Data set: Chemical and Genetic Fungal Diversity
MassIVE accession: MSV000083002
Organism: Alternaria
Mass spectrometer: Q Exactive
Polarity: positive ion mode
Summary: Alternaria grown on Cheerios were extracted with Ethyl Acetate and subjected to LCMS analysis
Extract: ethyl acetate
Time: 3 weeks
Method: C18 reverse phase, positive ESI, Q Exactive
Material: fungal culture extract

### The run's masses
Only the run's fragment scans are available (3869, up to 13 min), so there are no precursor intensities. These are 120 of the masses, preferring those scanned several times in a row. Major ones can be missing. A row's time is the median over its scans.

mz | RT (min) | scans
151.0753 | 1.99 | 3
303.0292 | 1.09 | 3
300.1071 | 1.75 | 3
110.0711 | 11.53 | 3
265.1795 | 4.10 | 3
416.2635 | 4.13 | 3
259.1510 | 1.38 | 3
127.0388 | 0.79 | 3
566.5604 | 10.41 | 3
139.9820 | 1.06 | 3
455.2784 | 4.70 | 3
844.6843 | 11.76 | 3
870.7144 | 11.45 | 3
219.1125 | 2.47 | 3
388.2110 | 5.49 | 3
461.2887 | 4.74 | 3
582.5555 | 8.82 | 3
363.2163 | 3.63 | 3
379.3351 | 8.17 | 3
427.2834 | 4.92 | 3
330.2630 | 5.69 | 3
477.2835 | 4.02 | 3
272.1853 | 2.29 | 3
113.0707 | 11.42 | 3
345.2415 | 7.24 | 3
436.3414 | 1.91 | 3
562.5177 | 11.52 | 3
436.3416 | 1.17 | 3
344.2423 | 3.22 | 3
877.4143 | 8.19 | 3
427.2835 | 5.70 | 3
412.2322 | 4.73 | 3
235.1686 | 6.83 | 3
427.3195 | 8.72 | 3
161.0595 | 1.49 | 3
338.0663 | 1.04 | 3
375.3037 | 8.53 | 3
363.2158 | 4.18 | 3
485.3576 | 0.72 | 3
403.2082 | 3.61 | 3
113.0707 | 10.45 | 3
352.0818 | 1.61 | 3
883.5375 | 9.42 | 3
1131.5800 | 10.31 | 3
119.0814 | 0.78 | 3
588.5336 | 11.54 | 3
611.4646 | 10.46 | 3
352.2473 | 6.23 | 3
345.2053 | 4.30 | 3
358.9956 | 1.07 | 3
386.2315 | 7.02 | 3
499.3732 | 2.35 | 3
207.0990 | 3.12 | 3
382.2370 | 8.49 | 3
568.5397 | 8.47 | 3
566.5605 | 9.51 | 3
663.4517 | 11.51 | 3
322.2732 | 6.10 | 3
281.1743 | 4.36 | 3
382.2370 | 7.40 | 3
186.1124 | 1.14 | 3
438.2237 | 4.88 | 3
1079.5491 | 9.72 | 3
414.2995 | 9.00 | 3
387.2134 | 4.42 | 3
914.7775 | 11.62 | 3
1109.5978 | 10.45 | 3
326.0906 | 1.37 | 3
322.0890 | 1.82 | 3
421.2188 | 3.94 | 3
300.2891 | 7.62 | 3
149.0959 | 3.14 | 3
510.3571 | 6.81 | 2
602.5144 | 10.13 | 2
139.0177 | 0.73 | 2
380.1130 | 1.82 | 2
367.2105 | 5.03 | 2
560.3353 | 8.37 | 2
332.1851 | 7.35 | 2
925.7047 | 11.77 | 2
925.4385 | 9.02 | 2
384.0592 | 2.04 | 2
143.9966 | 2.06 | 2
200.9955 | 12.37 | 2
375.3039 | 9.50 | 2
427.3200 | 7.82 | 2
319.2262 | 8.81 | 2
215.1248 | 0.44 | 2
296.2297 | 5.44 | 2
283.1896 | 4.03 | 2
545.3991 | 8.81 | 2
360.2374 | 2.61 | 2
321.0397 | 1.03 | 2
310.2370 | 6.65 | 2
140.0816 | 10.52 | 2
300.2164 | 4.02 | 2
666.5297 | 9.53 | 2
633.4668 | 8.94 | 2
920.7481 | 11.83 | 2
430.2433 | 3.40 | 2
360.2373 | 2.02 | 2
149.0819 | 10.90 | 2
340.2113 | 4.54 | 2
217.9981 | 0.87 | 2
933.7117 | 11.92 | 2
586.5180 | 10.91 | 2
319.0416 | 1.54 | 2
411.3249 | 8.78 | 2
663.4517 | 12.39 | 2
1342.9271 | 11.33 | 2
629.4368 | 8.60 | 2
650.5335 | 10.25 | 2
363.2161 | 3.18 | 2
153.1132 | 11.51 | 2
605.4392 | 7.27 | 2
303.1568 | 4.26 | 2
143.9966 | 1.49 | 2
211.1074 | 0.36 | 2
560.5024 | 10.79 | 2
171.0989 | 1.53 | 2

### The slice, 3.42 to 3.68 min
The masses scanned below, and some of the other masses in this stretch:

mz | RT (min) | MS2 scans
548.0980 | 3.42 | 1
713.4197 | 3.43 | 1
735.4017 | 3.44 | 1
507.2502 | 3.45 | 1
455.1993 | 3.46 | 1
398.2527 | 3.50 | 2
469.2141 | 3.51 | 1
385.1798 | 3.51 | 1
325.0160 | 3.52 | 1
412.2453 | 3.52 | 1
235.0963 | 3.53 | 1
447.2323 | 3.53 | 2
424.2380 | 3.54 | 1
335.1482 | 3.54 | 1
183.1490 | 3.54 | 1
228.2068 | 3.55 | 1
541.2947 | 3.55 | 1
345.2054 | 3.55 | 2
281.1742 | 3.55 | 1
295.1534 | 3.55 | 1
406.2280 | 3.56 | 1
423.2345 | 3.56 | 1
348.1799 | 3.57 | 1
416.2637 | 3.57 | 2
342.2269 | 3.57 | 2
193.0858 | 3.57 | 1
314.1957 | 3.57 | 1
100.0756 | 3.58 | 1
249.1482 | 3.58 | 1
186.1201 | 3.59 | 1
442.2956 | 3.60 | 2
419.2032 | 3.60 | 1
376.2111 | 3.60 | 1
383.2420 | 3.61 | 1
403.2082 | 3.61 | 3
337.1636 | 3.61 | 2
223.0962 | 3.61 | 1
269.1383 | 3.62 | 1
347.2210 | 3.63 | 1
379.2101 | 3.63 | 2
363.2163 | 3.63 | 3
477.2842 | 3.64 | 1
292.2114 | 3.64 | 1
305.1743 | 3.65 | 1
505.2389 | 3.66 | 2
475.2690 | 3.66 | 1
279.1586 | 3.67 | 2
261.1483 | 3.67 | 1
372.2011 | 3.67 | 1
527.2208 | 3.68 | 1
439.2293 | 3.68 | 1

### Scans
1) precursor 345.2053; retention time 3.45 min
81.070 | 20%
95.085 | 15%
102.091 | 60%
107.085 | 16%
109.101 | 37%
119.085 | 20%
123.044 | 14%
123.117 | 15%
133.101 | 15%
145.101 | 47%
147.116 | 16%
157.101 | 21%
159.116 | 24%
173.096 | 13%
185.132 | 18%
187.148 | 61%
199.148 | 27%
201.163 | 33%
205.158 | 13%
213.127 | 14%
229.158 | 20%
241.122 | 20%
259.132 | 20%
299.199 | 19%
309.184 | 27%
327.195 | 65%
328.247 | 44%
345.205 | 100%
The ion is C21H29O4+. (p = 1.00).
Assigned peaks:
  345.205 = precursor
  327.195 = C21H27O3+ (loss of H2O)
  309.184 = C21H25O2+ (loss of 2 H2O)
  299.199 = C20H27O2+ (loss of CH2O2)
  259.132 = C16H19O3+ (loss of C5H10O)
  241.122 = C16H17O2+
  229.158 = C16H21O+
  213.127 = C15H17O+
  205.158 = C14H21O+
  201.163 = C15H21+
  199.148 = C15H19+
  187.148 = C14H19+
  185.132 = C14H17+
  173.096 = C12H13O+
  159.116 = C12H15+
  157.101 = C12H13+
  147.116 = C11H15+
  145.101 = C11H13+
  133.101 = C10H13+
  123.117 = C9H15+
  123.044 = C7H7O2+
  119.085 = C9H11+
  109.101 = C8H13+
  107.085 = C8H11+
  95.085 = C7H11+
  81.070 = C6H9+

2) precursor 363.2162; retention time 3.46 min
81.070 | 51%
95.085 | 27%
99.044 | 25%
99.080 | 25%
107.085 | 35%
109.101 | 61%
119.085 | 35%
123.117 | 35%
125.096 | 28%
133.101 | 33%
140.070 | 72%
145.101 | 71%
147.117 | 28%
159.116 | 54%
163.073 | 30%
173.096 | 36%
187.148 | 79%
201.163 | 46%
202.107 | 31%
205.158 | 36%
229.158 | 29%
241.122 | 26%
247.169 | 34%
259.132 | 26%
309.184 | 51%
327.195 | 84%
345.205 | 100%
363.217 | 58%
The ion is C21H31O5+. (p = 1.00).
Assigned peaks:
  363.217 = precursor
  345.205 = C21H29O4+ (loss of H2O)
  327.195 = C21H27O3+ (loss of 2 H2O)
  309.184 = C21H25O2+ (loss of 3 H2O)
  259.132 = C16H19O3+
  247.169 = C16H23O2+
  229.158 = C16H21O+
  205.158 = C14H21O+
  201.163 = C15H21+
  187.148 = C14H19+
  173.096 = C12H13O+
  159.116 = C12H15+
  147.117 = C11H15+
  145.101 = C11H13+
  133.101 = C10H13+
  125.096 = C8H13O+
  123.117 = C9H15+
  119.085 = C9H11+
  109.101 = C8H13+
  107.085 = C8H11+
  99.080 = C6H11O+
  99.044 = C5H7O2+
  95.085 = C7H11+
  81.070 = C6H9+

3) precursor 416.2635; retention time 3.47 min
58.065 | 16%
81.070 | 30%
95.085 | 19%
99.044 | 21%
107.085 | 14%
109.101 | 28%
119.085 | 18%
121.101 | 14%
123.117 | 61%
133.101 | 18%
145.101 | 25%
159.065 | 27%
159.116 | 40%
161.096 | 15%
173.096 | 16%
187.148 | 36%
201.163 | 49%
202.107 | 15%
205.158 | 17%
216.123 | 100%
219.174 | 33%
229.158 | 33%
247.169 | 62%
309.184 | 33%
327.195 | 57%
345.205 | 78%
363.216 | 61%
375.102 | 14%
Ion formula probably C21H38NO7+. (p = 0.78).
Assigned peaks:
  363.216 = C21H31O5+ (loss of 2 H2O + NH3)
  345.205 = C21H29O4+
  327.195 = C21H27O3+
  219.174 = C15H23O+
  216.123 = C10H18NO4+
  205.158 = C14H21O+
  202.107 = C9H16NO4+
  201.163 = C15H21+
  187.148 = C14H19+
  173.096 = C12H13O+
  161.096 = C11H13O+
  159.116 = C12H15+
  159.065 = C7H11O4+
  145.101 = C11H13+
  133.101 = C10H13+
  123.117 = C9H15+
  119.085 = C9H11+
  109.101 = C8H13+
  107.085 = C8H11+
  99.044 = C5H7O2+
  95.085 = C7H11+
  81.070 = C6H9+

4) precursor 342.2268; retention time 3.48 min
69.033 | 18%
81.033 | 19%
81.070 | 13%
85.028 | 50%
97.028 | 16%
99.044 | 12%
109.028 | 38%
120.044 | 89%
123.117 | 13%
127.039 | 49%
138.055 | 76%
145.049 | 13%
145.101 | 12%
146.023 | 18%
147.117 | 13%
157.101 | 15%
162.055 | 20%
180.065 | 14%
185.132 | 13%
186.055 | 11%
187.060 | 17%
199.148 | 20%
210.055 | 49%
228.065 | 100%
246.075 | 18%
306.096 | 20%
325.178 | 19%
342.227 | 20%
Ion formula probably C18H32NO5+. (p = 0.57).
Assigned peaks:
  342.227 = precursor
  199.148 = C15H19+
  187.060 = C8H11O5+
  185.132 = C14H17+
  180.065 = C9H10NO3+
  162.055 = C9H8NO2+
  157.101 = C12H13+
  147.117 = C11H15+
  145.101 = C11H13+
  145.049 = C6H9O4+
  138.055 = C7H8NO2+
  127.039 = C6H7O3+
  123.117 = C9H15+
  120.044 = C7H6NO+
  109.028 = C6H5O2+
  99.044 = C5H7O2+
  97.028 = C5H5O2+
  85.028 = C4H5O2+
  81.070 = C6H9+
  81.033 = C5H5O+
  69.033 = C4H5O+

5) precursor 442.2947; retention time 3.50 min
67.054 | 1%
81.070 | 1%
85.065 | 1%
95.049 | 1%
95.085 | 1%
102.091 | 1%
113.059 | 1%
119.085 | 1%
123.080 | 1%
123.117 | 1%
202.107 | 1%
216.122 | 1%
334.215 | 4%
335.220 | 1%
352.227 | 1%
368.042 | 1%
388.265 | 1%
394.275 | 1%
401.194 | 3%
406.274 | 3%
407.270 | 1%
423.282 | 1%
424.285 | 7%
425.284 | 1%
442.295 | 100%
Likely formula C27H39NO4 ([M+H]+, ion C27H40NO4+). (p = 0.72).
Assigned peaks:
  442.295 = precursor
  424.285 = C27H38NO3+ (loss of H2O)
  406.274 = C27H36NO2+ (loss of 2 H2O)
  394.275 = C26H36NO2+ (loss of CH4O2)
  352.227 = C23H30NO2+ (loss of C4H10O2)
  216.122 = C10H18NO4+
  202.107 = C9H16NO4+
  123.117 = C9H15+
  123.080 = C8H11O+
  119.085 = C9H11+
  113.059 = C6H9O2+
  102.091 = C5H12NO+
  95.085 = C7H11+
  95.049 = C6H7O+
  85.065 = C5H9O+
  81.070 = C6H9+
  67.054 = C5H7+

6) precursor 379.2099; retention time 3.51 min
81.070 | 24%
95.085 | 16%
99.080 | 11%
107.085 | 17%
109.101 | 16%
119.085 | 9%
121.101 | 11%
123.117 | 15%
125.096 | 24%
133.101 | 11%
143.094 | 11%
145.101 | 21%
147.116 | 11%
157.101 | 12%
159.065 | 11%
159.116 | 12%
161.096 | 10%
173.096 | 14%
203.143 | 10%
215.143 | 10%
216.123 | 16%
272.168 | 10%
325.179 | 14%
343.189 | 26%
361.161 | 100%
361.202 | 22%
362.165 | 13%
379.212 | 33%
Ion formula probably C21H31O6+. This scan alone may not settle the call. (p = 0.86).
Assigned peaks:
  379.212 = precursor
  361.202 = C21H29O5+ (loss of H2O)
  325.179 = C21H25O3+ (loss of 3 H2O)
  215.143 = C15H19O+
  203.143 = C14H19O+
  173.096 = C12H13O+
  161.096 = C11H13O+
  159.116 = C12H15+
  159.065 = C7H11O4+
  157.101 = C12H13+
  147.116 = C11H15+
  145.101 = C11H13+
  133.101 = C10H13+
  125.096 = C8H13O+
  123.117 = C9H15+
  119.085 = C9H11+
  109.101 = C8H13+
  107.085 = C8H11+
  99.080 = C6H11O+
  95.085 = C7H11+
  81.070 = C6H9+

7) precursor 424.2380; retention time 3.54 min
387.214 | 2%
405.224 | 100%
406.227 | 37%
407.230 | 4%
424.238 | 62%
Likely formula C21H36O7 ([M+Na]+, ion C21H36NaO7+). The selected precursor is its M+1 isotope peak. (p = 0.91)

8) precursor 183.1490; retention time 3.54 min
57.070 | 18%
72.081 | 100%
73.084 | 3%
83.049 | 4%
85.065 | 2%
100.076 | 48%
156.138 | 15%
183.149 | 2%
The ion is C10H19N2O+. (p = 1.00).
Assigned peaks:
  183.149 = precursor
  156.138 = C9H18NO+ (loss of HCN)
  100.076 = C5H10NO+ (loss of C5H9N)
  83.049 = C5H7O+
  72.081 = C4H10N+
  57.070 = C4H9+

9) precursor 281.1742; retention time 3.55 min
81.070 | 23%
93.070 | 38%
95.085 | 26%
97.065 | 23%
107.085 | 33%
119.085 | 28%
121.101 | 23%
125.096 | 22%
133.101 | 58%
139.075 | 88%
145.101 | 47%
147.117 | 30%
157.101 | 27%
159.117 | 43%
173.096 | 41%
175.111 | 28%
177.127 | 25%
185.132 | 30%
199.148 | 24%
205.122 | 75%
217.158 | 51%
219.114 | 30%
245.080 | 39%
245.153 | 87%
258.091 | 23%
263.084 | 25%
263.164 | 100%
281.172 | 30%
The ion is C16H25O4+. (p = 0.99).
Assigned peaks:
  281.172 = precursor
  263.164 = C16H23O3+ (loss of H2O)
  245.153 = C16H21O2+ (loss of 2 H2O)
  217.158 = C15H21O+ (loss of CH2O2 + H2O)
  205.122 = C13H17O2+ (loss of C3H8O2)
  199.148 = C15H19+
  185.132 = C14H17+
  177.127 = C12H17O+
  175.111 = C12H15O+
  159.117 = C12H15+
  147.117 = C11H15+
  145.101 = C11H13+
  139.075 = C8H11O2+
  133.101 = C10H13+
  125.096 = C8H13O+
  119.085 = C9H11+
  107.085 = C8H11+
  97.065 = C6H9O+
  95.085 = C7H11+
  93.070 = C7H9+
  81.070 = C6H9+

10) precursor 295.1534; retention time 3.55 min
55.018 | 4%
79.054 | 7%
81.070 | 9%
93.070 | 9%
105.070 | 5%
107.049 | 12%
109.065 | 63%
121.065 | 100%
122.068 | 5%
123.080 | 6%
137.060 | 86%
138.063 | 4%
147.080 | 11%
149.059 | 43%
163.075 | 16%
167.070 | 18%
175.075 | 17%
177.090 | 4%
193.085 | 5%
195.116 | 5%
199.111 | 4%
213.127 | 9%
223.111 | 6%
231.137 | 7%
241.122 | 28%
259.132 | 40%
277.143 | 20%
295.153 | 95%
Likely formula C16H22O5 ([M+H]+, ion C16H23O5+). (p = 0.95).
Assigned peaks:
  295.153 = precursor
  277.143 = C16H21O4+ (loss of H2O)
  259.132 = C16H19O3+ (loss of 2 H2O)
  241.122 = C16H17O2+ (loss of 3 H2O)
  231.137 = C15H19O2+ (loss of CH2O2 + H2O)
  223.111 = C16H15O+
  213.127 = C15H17O+
  199.111 = C14H15O+
  195.116 = C15H15+
  193.085 = C11H13O3+
  177.090 = C11H13O2+
  175.075 = C11H11O2+
  167.070 = C9H11O3+
  163.075 = C10H11O2+
  149.059 = C9H9O2+
  147.080 = C10H11O+
  137.060 = C8H9O2+
  123.080 = C8H11O+
  121.065 = C8H9O+
  109.065 = C7H9O+
  107.049 = C7H7O+
  105.070 = C8H9+
  93.070 = C7H9+
  81.070 = C6H9+
  79.054 = C6H7+
  55.018 = C3H3O+

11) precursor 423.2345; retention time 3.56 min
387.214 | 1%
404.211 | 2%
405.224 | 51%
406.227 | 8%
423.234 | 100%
Likely formula C21H36O7 ([M+Na]+, ion C21H36NaO7+). (p = 0.99).
Assigned peaks:
  423.234 = precursor
  405.224 = C21H34NaO6+ (loss of H2O)

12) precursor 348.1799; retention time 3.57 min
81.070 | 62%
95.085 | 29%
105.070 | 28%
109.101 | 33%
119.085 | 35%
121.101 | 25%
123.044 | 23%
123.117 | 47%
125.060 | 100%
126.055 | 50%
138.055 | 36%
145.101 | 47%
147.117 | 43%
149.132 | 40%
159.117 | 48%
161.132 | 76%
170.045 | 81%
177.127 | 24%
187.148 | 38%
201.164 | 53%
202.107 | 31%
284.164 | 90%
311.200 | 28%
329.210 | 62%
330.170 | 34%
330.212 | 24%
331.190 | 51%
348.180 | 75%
Likely formula C19H25NO5 ([M+H]+, ion C19H26NO5+). (p = 0.94).
Assigned peaks:
  348.180 = precursor
  330.170 = C19H24NO4+ (loss of H2O)
  284.164 = C18H22NO2+ (loss of CH2O2 + H2O)
  202.107 = C9H16NO4+
  201.164 = C15H21+
  187.148 = C14H19+
  177.127 = C12H17O+
  170.045 = C7H8NO4+
  161.132 = C12H17+
  159.117 = C12H15+
  149.132 = C11H17+
  147.117 = C11H15+
  145.101 = C11H13+
  138.055 = C7H8NO2+
  126.055 = C6H8NO2+
  125.060 = C7H9O2+
  123.117 = C9H15+
  123.044 = C7H7O2+
  119.085 = C9H11+
  109.101 = C8H13+
  105.070 = C8H9+
  95.085 = C7H11+
  81.070 = C6H9+
Possible structures for C19H25NO5 [M+H]+ (probability):
  Nigrosporapyrone B, CC1C=CC2C(O)CCCC2C1c1cc(NCCO)c(C=O)c(=O)o1 0.08
  Nigrosporapyrone C, CC1C=CC2CC(O)CCC2C1c1cc(NCCO)c(C=O)c(=O)o1 0.03
  other 0.89

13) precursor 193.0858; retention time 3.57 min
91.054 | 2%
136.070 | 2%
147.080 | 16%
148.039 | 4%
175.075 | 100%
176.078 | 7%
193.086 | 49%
The ion is C11H13O3+. (p = 1.00).
Assigned peaks:
  193.086 = precursor
  175.075 = C11H11O2+ (loss of H2O)
  147.080 = C10H11O+ (loss of CH2O2)

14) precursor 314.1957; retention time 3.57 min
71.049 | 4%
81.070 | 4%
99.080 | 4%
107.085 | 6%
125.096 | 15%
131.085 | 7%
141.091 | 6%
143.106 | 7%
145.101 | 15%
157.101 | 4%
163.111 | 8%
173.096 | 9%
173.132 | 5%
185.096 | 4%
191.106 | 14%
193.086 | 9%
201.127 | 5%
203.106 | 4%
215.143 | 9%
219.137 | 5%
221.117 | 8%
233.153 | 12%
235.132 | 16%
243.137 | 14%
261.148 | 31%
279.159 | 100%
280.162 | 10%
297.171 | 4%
Likely formula C16H24O5 ([M+NH4]+, ion C16H28NO5+). (p = 0.99).
Assigned peaks:
  279.159 = C16H23O4+ (loss of H2O + NH3)
  261.148 = C16H21O3+ (loss of 2 H2O + NH3)
  243.137 = C16H19O2+
  235.132 = C14H19O3+
  233.153 = C15H21O2+
  221.117 = C13H17O3+
  219.137 = C14H19O2+
  215.143 = C15H19O+
  201.127 = C14H17O+
  185.096 = C13H13O+
  173.132 = C13H17+
  163.111 = C11H15O+
  145.101 = C11H13+
  143.106 = C8H15O2+
  141.091 = C8H13O2+
  131.085 = C10H11+
  125.096 = C8H13O+
  107.085 = C8H11+
  99.080 = C6H11O+
  81.070 = C6H9+
  71.049 = C4H7O+

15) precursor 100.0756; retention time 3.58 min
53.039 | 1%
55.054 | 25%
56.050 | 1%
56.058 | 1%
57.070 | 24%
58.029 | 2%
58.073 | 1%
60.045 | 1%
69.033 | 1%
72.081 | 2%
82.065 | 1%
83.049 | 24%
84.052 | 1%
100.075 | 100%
The ion is C5H10NO+. (p = 1.00).
Assigned peaks:
  100.075 = precursor
  83.049 = C5H7O+ (loss of NH3)
  72.081 = C4H10N+ (loss of CO)
  69.033 = C4H5O+ (loss of CH5N)
  58.029 = C2H4NO+ (loss of C3H6)
  57.070 = C4H9+ (loss of HNCO)
  55.054 = C4H7+ (loss of CH3NO)

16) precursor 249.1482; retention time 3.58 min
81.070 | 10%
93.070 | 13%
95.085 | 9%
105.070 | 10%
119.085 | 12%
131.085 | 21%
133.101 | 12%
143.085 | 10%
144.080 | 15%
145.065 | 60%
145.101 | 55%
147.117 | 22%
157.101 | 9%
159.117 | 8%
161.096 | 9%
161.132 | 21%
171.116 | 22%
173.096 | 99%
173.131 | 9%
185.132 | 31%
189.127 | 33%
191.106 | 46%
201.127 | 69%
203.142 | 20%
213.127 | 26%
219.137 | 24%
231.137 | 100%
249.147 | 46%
The ion is C15H21O3+. (p = 1.00).
Assigned peaks:
  249.147 = precursor
  231.137 = C15H19O2+ (loss of H2O)
  219.137 = C14H19O2+ (loss of CH2O)
  213.127 = C15H17O+ (loss of 2 H2O)
  203.142 = C14H19O+ (loss of CH2O2)
  201.127 = C14H17O+ (loss of CH4O2)
  191.106 = C12H15O2+ (loss of C3H6O)
  189.127 = C13H17O+ (loss of C2H4O2)
  185.132 = C14H17+ (loss of CH2O2 + H2O)
  173.131 = C13H17+ (loss of C2H4O3)
  173.096 = C12H13O+ (loss of C3H8O2)
  171.116 = C13H15+ (loss of C2H6O3)
  161.132 = C12H17+ (loss of C3H4O3)
  161.096 = C11H13O+ (loss of C4H8O2)
  159.117 = C12H15+ (loss of C3H6O3)
  157.101 = C12H13+ (loss of C3H8O3)
  147.117 = C11H15+
  145.101 = C11H13+
  145.065 = C10H9O+
  143.085 = C11H11+
  133.101 = C10H13+
  131.085 = C10H11+
  119.085 = C9H11+
  105.070 = C8H9+
  95.085 = C7H11+
  93.070 = C7H9+
  81.070 = C6H9+

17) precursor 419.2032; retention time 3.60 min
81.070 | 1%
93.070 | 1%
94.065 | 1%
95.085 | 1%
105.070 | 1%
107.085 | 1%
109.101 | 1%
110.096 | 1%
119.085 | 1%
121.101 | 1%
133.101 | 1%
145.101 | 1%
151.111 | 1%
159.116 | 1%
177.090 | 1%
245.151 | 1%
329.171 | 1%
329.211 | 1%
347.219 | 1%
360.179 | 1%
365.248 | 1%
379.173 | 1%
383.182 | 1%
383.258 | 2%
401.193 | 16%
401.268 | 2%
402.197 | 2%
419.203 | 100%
Likely formula C21H32O7 ([M+Na]+, ion C21H32NaO7+). (p = 0.98).
Assigned peaks:
  419.203 = precursor
  401.193 = C21H30NaO6+ (loss of H2O)
  379.173 = C18H28NaO7+ (loss of C3H4)
  347.219 = C19H32NaO4+ (loss of C2O3)
  329.171 = C18H26NaO4+ (loss of C3H6O3)
  245.151 = C14H22NaO2+
  177.090 = C11H13O2+
  159.116 = C12H15+
  151.111 = C10H15O+
  145.101 = C11H13+
  133.101 = C10H13+
  119.085 = C9H11+
  109.101 = C8H13+
  107.085 = C8H11+
  105.070 = C8H9+
  95.085 = C7H11+
  93.070 = C7H9+
  81.070 = C6H9+
Possible structures for C21H32O7 [M+Na]+ (probability):
  CC(=CC1CC2(C)OC3=C(CC2O1)C(=O)C(O)CC3O)CCC(O)C(C)(C)O 0.05
  CC1=C2C(O)C(=O)C3(C)C(O)CC4OCC4(O)C3C(C)C(O)(CC1O)C2(C)C 0.05
  other 0.90

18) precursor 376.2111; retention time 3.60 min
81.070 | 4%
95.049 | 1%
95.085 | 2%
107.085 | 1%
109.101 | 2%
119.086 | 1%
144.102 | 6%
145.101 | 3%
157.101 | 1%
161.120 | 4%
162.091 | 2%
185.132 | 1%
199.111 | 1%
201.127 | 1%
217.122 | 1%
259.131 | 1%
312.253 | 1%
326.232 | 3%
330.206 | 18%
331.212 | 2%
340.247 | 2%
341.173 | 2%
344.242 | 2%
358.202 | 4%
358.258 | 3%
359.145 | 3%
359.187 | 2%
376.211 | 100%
The ion is C21H30NO5+. (p = 0.99).
Assigned peaks:
  376.211 = precursor
  358.202 = C21H28NO4+ (loss of H2O)
  341.173 = C21H25O4+ (loss of H2O + NH3)
  330.206 = C20H28NO3+ (loss of CH2O2)
  217.122 = C14H17O2+
  201.127 = C14H17O+
  199.111 = C14H15O+
  185.132 = C14H17+
  162.091 = C10H12NO+
  161.120 = C11H15N+•
  157.101 = C12H13+
  145.101 = C11H13+
  144.102 = C7H14NO2+
  119.086 = C9H11+
  109.101 = C8H13+
  107.085 = C8H11+
  95.085 = C7H11+
  95.049 = C6H7O+
  81.070 = C6H9+

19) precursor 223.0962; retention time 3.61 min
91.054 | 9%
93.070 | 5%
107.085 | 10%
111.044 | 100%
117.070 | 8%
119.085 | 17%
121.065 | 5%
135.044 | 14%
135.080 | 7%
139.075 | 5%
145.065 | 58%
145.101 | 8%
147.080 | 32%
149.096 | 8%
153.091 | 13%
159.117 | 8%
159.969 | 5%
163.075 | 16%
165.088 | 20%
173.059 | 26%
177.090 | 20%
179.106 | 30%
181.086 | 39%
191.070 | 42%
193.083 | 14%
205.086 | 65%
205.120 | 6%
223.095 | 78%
The ion is C12H15O4+. (p = 1.00).
Assigned peaks:
  223.095 = precursor
  205.086 = C12H13O3+ (loss of H2O)
  191.070 = C11H11O3+ (loss of CH4O)
  181.086 = C10H13O3+ (loss of C2H2O)
  179.106 = C11H15O2+ (loss of CO2)
  177.090 = C11H13O2+ (loss of CH2O2)
  173.059 = C11H9O2+
  163.075 = C10H11O2+ (loss of C2H4O2)
  153.091 = C9H13O2+ (loss of C3H2O2)
  149.096 = C10H13O+ (loss of C2H2O3)
  147.080 = C10H11O+ (loss of C2H4O3)
  145.101 = C11H13+ (loss of CH2O4)
  145.065 = C10H9O+ (loss of C2H6O3)
  139.075 = C8H11O2+ (loss of C4H4O2)
  135.080 = C9H11O+ (loss of C3H4O3)
  135.044 = C8H7O2+ (loss of C4H8O2)
  121.065 = C8H9O+
  119.085 = C9H11+
  117.070 = C9H9+
  111.044 = C6H7O2+
  107.085 = C8H11+
  93.070 = C7H9+
  91.054 = C7H7+

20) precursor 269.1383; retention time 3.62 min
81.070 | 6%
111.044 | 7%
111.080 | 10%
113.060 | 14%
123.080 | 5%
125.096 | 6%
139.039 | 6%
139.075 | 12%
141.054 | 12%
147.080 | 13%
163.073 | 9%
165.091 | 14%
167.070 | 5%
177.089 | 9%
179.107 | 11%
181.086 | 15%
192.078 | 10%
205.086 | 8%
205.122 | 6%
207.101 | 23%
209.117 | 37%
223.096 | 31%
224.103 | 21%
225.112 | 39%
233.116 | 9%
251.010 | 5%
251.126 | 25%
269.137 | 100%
Likely formula C14H20O5 ([M+H]+, ion C14H21O5+). (p = 0.97).
Assigned peaks:
  269.137 = precursor
  233.116 = C14H17O3+ (loss of 2 H2O)
  225.112 = C12H17O4+ (loss of C2H4O)
  224.103 = C12H16O4+•
  223.096 = C12H15O4+ (loss of C2H6O)
  209.117 = C12H17O3+ (loss of C2H4O2)
  207.101 = C12H15O3+ (loss of C2H6O2)
  205.122 = C13H17O2+ (loss of CH2O2 + H2O)
  205.086 = C12H13O3+
  192.078 = C11H12O3+•
  181.086 = C10H13O3+ (loss of C4H8O2)
  179.107 = C11H15O2+ (loss of C3H6O3)
  167.070 = C9H11O3+
  165.091 = C10H13O2+
  147.080 = C10H11O+
  141.054 = C7H9O3+
  139.075 = C8H11O2+
  139.039 = C7H7O3+
  125.096 = C8H13O+
  123.080 = C8H11O+
  113.060 = C6H9O2+
  111.080 = C7H11O+
  111.044 = C6H7O2+
  81.070 = C6H9+
Possible structures for C14H20O5 [M+H]+ (probability):
  COc1cc(C(C)=CC(C)(O)C(C)O)oc(=O)c1C 0.13
  other 0.87

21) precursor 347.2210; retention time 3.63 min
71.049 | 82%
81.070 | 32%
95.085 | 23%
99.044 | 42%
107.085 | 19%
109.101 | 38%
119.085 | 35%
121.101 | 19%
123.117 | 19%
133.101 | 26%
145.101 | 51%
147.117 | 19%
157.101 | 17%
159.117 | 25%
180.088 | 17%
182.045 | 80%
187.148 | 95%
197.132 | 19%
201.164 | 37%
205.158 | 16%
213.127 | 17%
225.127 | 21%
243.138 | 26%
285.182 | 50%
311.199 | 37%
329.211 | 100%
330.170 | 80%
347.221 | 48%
The ion is C21H31O4+. (p = 1.00).
Assigned peaks:
  347.221 = precursor
  329.211 = C21H29O3+ (loss of H2O)
  311.199 = C21H27O2+ (loss of 2 H2O)
  243.138 = C16H19O2+
  213.127 = C15H17O+
  205.158 = C14H21O+
  201.164 = C15H21+
  197.132 = C15H17+
  187.148 = C14H19+
  159.117 = C12H15+
  157.101 = C12H13+
  147.117 = C11H15+
  145.101 = C11H13+
  133.101 = C10H13+
  123.117 = C9H15+
  119.085 = C9H11+
  109.101 = C8H13+
  107.085 = C8H11+
  99.044 = C5H7O2+
  95.085 = C7H11+
  81.070 = C6H9+
  71.049 = C4H7O+

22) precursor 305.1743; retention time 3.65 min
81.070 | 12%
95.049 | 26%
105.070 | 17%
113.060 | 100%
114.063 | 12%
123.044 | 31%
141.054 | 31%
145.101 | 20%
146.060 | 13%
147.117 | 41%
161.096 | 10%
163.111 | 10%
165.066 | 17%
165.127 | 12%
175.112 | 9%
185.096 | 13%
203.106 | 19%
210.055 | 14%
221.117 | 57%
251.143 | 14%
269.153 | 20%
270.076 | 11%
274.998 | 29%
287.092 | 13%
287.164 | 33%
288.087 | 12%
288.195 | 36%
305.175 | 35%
The ion is C18H25O4+. (p = 1.00).
Assigned peaks:
  305.175 = precursor
  287.164 = C18H23O3+ (loss of H2O)
  269.153 = C18H21O2+ (loss of 2 H2O)
  251.143 = C18H19O+ (loss of 3 H2O)
  221.117 = C13H17O3+ (loss of C5H8O)
  203.106 = C13H15O2+
  185.096 = C13H13O+
  175.112 = C12H15O+
  165.127 = C11H17O+
  163.111 = C11H15O+
  161.096 = C11H13O+
  147.117 = C11H15+
  145.101 = C11H13+
  141.054 = C7H9O3+
  123.044 = C7H7O2+
  113.060 = C6H9O2+
  105.070 = C8H9+
  95.049 = C6H7O+
  81.070 = C6H9+

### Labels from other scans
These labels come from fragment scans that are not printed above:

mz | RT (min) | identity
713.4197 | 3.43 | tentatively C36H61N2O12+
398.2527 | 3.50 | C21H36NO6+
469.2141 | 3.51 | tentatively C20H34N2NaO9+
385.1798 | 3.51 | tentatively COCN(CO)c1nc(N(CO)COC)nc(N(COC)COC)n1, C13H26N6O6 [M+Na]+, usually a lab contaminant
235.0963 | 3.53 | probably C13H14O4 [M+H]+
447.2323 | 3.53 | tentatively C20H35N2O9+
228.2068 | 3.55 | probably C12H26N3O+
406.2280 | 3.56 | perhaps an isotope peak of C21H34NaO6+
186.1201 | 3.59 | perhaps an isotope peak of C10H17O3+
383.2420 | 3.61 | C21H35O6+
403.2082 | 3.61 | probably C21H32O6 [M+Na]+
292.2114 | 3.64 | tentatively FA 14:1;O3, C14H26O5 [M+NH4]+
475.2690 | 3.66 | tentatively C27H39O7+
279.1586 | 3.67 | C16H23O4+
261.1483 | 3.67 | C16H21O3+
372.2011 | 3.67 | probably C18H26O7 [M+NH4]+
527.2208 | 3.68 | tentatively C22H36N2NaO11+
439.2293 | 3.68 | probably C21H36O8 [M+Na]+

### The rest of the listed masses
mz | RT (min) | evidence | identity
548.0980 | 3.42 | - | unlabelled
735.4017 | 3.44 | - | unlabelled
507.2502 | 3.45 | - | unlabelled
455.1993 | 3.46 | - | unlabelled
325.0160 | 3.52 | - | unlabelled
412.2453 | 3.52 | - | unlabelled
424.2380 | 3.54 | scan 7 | perhaps an isotope peak of C21H36NaO7+
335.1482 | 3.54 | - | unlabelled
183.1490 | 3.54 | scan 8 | C10H19N2O+
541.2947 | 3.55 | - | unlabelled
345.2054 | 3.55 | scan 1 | C21H29O4+
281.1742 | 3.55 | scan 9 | C16H25O4+
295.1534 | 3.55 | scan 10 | probably C16H22O5 [M+H]+
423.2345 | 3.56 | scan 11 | probably C21H36O7 [M+Na]+
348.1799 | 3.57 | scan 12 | probably C19H25NO5 [M+H]+
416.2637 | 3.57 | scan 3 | tentatively C21H38NO7+
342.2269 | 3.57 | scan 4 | tentatively C18H32NO5+
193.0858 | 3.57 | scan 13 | C11H13O3+
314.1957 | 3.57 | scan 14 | probably C16H24O5 [M+NH4]+
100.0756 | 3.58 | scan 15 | C5H10NO+
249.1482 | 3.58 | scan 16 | C15H21O3+
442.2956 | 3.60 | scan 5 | probably C27H39NO4 [M+H]+
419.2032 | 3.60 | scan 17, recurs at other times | probably C21H32O7 [M+Na]+ (perhaps background, or a peak's tail)
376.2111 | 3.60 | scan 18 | C21H30NO5+
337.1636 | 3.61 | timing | probably [M+H-H2O]+ of the molecule that gives 372.2011 (C18H26O7)
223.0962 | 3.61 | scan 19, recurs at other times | C12H15O4+ (perhaps background, or a peak's tail)
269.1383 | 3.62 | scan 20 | probably C14H20O5 [M+H]+
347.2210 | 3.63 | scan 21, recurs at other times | C21H31O4+ (perhaps background, or a peak's tail)
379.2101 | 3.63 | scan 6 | tentatively C21H31O6+
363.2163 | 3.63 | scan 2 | C21H31O5+
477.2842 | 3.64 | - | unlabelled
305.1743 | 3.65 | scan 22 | C18H25O4+
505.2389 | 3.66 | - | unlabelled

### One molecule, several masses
- At 3.67 min, 2 masses probably come from one molecule, C18H26O7: 372.2011 [M+NH4]+ and 337.1636 [M+H-H2O]+.